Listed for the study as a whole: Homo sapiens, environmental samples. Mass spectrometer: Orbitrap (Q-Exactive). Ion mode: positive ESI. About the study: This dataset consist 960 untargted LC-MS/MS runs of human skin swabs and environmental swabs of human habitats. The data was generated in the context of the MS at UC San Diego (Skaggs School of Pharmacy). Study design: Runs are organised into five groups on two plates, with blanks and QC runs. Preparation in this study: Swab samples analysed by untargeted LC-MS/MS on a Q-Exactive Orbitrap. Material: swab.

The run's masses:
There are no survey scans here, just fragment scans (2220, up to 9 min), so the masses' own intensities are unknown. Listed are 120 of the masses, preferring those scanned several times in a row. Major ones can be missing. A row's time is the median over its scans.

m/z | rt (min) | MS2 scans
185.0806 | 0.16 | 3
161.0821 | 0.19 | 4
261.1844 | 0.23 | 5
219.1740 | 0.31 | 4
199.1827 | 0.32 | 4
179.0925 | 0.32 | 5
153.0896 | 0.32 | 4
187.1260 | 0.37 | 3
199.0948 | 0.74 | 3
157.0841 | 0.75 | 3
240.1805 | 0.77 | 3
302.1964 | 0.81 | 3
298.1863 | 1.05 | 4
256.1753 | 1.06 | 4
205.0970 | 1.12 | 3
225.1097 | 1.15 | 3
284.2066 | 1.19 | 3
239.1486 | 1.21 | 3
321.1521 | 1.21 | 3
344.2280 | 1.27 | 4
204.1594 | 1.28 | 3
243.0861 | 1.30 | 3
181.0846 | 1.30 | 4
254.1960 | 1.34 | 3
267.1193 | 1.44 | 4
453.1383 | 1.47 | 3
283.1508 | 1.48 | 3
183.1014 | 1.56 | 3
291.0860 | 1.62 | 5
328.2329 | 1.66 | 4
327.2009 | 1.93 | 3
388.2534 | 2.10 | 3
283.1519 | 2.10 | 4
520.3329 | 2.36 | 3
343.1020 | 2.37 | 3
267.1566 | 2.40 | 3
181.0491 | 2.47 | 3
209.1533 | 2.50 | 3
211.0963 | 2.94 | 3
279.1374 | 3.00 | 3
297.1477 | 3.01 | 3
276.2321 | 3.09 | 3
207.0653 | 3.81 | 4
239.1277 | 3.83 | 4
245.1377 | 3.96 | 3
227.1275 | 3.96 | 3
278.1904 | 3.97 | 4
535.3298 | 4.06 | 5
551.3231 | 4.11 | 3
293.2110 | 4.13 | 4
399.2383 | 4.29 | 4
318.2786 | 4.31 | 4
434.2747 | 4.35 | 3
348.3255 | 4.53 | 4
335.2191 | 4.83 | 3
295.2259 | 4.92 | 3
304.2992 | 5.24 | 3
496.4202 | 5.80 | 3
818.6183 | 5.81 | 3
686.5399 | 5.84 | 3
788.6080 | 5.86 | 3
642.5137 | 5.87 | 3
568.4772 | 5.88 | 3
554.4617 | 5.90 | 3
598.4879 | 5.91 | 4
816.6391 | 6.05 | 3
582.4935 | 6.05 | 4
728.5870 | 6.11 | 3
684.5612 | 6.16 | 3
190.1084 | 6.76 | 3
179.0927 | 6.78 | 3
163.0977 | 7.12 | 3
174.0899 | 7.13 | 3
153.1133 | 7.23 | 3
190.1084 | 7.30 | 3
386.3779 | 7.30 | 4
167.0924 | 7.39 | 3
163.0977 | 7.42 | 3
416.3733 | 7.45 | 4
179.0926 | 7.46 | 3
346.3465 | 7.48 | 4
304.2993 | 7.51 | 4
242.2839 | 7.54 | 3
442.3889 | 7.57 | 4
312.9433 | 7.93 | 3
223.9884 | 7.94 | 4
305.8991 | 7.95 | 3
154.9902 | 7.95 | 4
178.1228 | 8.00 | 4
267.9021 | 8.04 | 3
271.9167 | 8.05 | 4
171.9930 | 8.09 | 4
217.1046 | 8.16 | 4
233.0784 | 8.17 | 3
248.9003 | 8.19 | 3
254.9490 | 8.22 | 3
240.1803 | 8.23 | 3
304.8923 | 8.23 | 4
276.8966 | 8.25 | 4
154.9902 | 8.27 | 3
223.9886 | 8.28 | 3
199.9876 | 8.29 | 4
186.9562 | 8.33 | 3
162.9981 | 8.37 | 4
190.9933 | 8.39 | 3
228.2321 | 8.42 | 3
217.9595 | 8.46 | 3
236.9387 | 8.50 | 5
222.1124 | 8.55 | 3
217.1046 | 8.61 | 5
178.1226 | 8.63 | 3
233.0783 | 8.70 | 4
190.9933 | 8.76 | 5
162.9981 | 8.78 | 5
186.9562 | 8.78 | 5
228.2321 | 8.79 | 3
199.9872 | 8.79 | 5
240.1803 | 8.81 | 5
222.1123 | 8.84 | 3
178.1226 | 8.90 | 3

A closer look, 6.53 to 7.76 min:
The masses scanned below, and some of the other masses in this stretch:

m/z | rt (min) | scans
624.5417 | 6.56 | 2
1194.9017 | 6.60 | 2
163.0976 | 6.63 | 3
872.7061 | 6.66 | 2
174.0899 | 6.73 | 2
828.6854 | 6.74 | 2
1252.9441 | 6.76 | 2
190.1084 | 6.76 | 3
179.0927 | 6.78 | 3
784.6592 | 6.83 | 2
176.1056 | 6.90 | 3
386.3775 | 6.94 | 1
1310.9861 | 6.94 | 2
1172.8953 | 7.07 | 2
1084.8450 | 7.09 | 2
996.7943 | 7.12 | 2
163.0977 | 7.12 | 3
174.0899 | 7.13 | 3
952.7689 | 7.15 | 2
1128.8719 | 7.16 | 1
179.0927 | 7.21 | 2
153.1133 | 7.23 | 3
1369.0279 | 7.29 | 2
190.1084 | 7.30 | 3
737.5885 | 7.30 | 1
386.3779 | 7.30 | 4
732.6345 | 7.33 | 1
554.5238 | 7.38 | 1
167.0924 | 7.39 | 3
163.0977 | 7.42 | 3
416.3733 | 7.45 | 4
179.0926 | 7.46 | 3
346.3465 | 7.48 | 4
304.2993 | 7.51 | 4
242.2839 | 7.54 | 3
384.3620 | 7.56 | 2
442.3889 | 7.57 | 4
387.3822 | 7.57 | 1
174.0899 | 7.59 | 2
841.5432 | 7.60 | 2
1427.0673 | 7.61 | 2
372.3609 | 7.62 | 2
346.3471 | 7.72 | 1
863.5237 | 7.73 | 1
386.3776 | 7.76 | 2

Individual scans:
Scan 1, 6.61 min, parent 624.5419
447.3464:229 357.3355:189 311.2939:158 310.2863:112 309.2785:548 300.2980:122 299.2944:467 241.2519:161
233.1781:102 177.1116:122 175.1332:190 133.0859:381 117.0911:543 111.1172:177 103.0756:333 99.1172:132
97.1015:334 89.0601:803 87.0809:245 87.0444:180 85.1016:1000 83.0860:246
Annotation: C34H74NO8+; most likely C34H70O8 as [M+NH4]+. No structure assigned. A better scan would help confirm this.
Possible structures for C34H70O8 [M+NH4]+ (probability): CCCCCCCCCCOCCOCCOCCOCCOCCOCCOCCOCCCCCCCCCC, p=38%; something else, p=62%
Assigned peaks: 83.0860 C6H11+; 85.1016 C6H13+; 87.0444 C4H7O2+; 87.0809 C5H11O+; 97.1015 C7H13+; 99.1172 C7H15+; 103.0756 C5H11O2+; 111.1172 C8H15+; 117.0911 C6H13O2+; 175.1332 C9H19O3+; 233.1781 C15H23NO+•; 241.2519 C16H33O+; 299.2944 C19H39O2+; 309.2785 C20H37O2+; 311.2939 C20H39O2+

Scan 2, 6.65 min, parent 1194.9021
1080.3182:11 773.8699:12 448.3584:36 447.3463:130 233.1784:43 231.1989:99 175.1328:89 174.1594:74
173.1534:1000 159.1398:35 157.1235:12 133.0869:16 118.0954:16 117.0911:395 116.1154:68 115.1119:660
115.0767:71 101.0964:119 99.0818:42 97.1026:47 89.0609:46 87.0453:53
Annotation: Low-mass fragments fit 117.0911 C6H13O2+, 115.1119 C7H15O+, 101.0964 C6H13O+.

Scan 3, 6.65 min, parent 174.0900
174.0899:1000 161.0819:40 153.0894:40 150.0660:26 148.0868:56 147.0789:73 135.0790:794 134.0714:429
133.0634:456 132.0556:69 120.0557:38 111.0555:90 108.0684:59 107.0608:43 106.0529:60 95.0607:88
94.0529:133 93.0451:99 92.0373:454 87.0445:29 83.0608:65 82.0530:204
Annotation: Low-mass fragments fit 134.0714 C7H8N3+, 132.0556 C7H6N3+, 107.0608 C6H7N2+, 95.0607 C5H7N2+.

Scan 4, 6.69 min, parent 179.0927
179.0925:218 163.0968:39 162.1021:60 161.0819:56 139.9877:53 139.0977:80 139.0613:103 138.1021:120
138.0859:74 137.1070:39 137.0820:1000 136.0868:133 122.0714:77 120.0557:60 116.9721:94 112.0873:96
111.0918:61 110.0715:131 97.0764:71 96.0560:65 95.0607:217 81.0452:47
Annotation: C8H11N4O+; most likely C8H10N4O as [M+H]+. No structure assigned.
Assigned peaks: 81.0452 C4H5N2+; 95.0607 C5H7N2+; 96.0560 C4H6N3+; 97.0764 C5H9N2+; 110.0715 C5H8N3+; 111.0918 C6H11N2+; 112.0873 C5H10N3+; 120.0557 C6H6N3+; 122.0714 C6H8N3+; 136.0868 C7H10N3+; 137.0820 C6H9N4+; 139.0613 C5H7N4O+; 161.0819 C8H9N4+; 179.0925 precursor

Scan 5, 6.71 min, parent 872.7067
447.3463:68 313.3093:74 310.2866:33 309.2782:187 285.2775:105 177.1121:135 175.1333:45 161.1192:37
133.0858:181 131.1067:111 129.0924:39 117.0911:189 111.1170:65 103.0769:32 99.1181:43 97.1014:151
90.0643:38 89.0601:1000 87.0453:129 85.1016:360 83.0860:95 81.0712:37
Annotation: C46H98NO13+; most likely C46H94O13 as [M+NH4]+. No structure assigned. Likely class: Organooxygen compounds.
Possible structures for C46H94O13 [M+NH4]+ (probability): CCCCCCCCCCCCCCCCOCCOCCOCCOCCOCCOCCOCCOCCOCCOCCOCCOCCOCCCCCC, p=8%; CCCCCCCCCCCCCCCCOCC(C)OCC(C)OCC(C)OCC(C)OCC(C)OCC(C)OCCOCCOCCOCCOCCOCCO (in silico), p=4%; something else, p=88%
Assigned peaks: 83.0860 C6H11+; 85.1016 C6H13+; 97.1014 C7H13+; 111.1170 C8H15+; 117.0911 C6H13O2+; 131.1067 C7H15O2+; 175.1333 C9H19O3+; 309.2782 C20H37O2+; 313.3093 C20H41O2+; 447.3463 C28H47O4+

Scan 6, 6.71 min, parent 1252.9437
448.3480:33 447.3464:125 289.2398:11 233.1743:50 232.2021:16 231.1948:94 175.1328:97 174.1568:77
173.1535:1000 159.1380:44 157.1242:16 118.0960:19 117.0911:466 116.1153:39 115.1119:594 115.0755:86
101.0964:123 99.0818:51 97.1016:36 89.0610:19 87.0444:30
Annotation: Low-mass fragments fit 117.0911 C6H13O2+, 115.1119 C7H15O+, 115.0755 C6H11O2+, 101.0964 C6H13O+.

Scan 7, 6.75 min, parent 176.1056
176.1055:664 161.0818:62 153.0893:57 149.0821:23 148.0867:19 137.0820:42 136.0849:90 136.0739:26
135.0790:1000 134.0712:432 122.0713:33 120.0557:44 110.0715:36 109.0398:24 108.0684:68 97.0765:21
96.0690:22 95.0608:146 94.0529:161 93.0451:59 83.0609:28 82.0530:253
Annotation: Low-mass fragments fit 134.0712 C7H8N3+.

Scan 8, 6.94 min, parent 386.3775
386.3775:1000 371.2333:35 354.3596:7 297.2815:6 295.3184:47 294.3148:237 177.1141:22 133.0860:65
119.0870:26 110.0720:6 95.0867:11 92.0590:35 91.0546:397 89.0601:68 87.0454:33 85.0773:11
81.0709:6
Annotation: Low-mass fragments fit 91.0546 C7H7+, 89.0601 C4H9O2+.

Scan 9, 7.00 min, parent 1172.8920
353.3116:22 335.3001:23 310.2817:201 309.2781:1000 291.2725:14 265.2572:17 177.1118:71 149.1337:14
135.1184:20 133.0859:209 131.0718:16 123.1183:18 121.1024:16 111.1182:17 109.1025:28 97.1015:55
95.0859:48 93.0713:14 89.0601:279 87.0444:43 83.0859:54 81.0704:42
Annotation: Low-mass fragments fit 97.1015 C7H13+, 89.0601 C4H9O2+, 83.0859 C6H11+.

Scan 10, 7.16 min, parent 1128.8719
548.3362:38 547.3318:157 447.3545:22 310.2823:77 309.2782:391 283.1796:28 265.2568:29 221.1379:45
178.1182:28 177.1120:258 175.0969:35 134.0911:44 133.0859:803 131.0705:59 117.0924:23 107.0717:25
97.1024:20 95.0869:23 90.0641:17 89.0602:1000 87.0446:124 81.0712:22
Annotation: Low-mass fragments fit 131.0705 C6H11O3+, 89.0602 C4H9O2+, 87.0446 C4H7O2+.

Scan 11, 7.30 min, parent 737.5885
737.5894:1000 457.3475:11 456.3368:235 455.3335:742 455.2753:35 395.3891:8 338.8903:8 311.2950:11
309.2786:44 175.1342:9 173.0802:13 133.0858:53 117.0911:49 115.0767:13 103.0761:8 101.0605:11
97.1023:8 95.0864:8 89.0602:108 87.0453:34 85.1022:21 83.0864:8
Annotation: Tentative composition C42H82NaO8+.
Assigned peaks: 117.0911 C6H13O2+; 309.2786 C20H37O2+; 455.3335 C24H48NaO6+; 737.5894 precursor

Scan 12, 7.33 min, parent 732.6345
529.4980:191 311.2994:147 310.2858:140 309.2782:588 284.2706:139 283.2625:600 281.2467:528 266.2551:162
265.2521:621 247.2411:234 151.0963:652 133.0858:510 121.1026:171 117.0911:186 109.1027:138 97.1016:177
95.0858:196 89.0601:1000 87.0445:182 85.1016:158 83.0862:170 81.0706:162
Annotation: Tentative composition C42H86NO8+.
Assigned peaks: 81.0706 C6H9+; 83.0862 C6H11+; 85.1016 C6H13+; 87.0445 C4H7O2+; 95.0858 C7H11+; 97.1016 C7H13+; 117.0911 C6H13O2+; 151.0963 C6H15O4+; 265.2521 C18H33O+; 281.2467 C18H33O2+; 283.2625 C18H35O2+; 309.2782 C20H37O2+

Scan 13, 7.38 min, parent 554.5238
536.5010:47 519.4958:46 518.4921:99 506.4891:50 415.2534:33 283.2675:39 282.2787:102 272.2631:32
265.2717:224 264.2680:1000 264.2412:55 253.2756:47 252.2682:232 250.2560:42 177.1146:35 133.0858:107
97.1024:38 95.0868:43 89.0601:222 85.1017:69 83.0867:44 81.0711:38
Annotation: Low-mass fragments fit 89.0601 C4H9O2+, 85.1017 C6H13+.

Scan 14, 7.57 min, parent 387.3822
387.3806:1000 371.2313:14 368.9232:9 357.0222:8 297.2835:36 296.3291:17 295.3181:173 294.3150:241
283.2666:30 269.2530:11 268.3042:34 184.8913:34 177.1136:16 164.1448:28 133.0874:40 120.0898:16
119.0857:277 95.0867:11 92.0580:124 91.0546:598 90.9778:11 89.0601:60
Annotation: Low-mass fragments fit 119.0857 C9H11+, 91.0546 C7H7+, 89.0601 C4H9O2+.

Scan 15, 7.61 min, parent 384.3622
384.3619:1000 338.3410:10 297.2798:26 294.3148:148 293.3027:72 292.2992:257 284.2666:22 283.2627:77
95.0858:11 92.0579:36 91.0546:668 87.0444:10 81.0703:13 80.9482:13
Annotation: C27H46N+; most likely C27H46N as [M]+. No structure assigned.
Possible structures for C27H46N [M]+ (probability): CCCCCC=CCC=CCCCCCCCC[N+](C)(C)Cc1ccccc1 (in silico), p=14%; something else, p=86%
Assigned peaks: 91.0546 C7H7+; 292.2992 C20H38N+; 294.3148 C20H40N+; 384.3619 precursor

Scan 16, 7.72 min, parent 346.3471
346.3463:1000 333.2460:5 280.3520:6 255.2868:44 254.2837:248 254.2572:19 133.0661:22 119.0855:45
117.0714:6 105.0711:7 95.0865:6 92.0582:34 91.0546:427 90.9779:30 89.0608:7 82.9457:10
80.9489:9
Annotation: Candidate ion formulas, none certain: C24H44N+, score 0.72. Assuming C24H44N+: fragments: 254.2837 C17H36N+, 119.0855 C9H11+, 91.0546 C7H7+.

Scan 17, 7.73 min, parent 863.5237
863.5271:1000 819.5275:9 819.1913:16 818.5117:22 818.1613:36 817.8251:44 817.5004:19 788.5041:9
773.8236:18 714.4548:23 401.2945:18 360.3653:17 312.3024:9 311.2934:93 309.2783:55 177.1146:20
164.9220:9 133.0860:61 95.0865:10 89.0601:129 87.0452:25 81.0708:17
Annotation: Low-mass fragments fit 89.0601 C4H9O2+.

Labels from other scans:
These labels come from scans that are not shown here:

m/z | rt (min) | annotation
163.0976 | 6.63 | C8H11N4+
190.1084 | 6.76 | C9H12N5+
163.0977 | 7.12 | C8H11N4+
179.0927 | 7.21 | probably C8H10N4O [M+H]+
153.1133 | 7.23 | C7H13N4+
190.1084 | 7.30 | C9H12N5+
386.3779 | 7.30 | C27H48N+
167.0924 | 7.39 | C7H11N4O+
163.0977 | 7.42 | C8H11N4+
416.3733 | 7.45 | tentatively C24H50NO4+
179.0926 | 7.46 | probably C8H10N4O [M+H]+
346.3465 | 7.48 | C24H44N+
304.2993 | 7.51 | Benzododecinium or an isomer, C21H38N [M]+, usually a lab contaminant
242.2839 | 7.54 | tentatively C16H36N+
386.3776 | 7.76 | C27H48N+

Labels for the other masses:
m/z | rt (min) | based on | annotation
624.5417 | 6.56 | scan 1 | probably C34H70O8 [M+NH4]+, in a PEG-type series, so probably a contaminant
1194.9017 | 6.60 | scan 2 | unlabelled
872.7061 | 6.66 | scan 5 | probably C46H94O13 [M+NH4]+
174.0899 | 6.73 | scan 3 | unlabelled
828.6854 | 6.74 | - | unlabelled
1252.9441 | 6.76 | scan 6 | unlabelled
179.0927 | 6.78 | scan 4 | probably C8H10N4O [M+H]+
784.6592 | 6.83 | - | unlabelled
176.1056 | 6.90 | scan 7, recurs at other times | unlabelled (perhaps background, or a peak's tail)
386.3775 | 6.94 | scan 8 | unlabelled
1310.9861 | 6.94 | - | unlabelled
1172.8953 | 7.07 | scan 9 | unlabelled
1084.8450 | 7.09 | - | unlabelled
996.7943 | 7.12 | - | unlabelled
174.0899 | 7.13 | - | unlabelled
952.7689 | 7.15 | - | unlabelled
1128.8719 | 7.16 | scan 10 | unlabelled
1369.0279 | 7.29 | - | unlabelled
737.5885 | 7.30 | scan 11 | tentatively C42H82NaO8+
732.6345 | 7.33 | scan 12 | tentatively C42H86NO8+
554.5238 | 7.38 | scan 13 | unlabelled
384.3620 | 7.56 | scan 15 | probably C27H46N [M]+
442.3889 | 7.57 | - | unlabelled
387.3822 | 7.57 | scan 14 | unlabelled
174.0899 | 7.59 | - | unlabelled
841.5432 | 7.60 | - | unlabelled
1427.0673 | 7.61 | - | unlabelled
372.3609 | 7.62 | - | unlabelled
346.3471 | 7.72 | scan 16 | unlabelled
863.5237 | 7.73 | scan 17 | unlabelled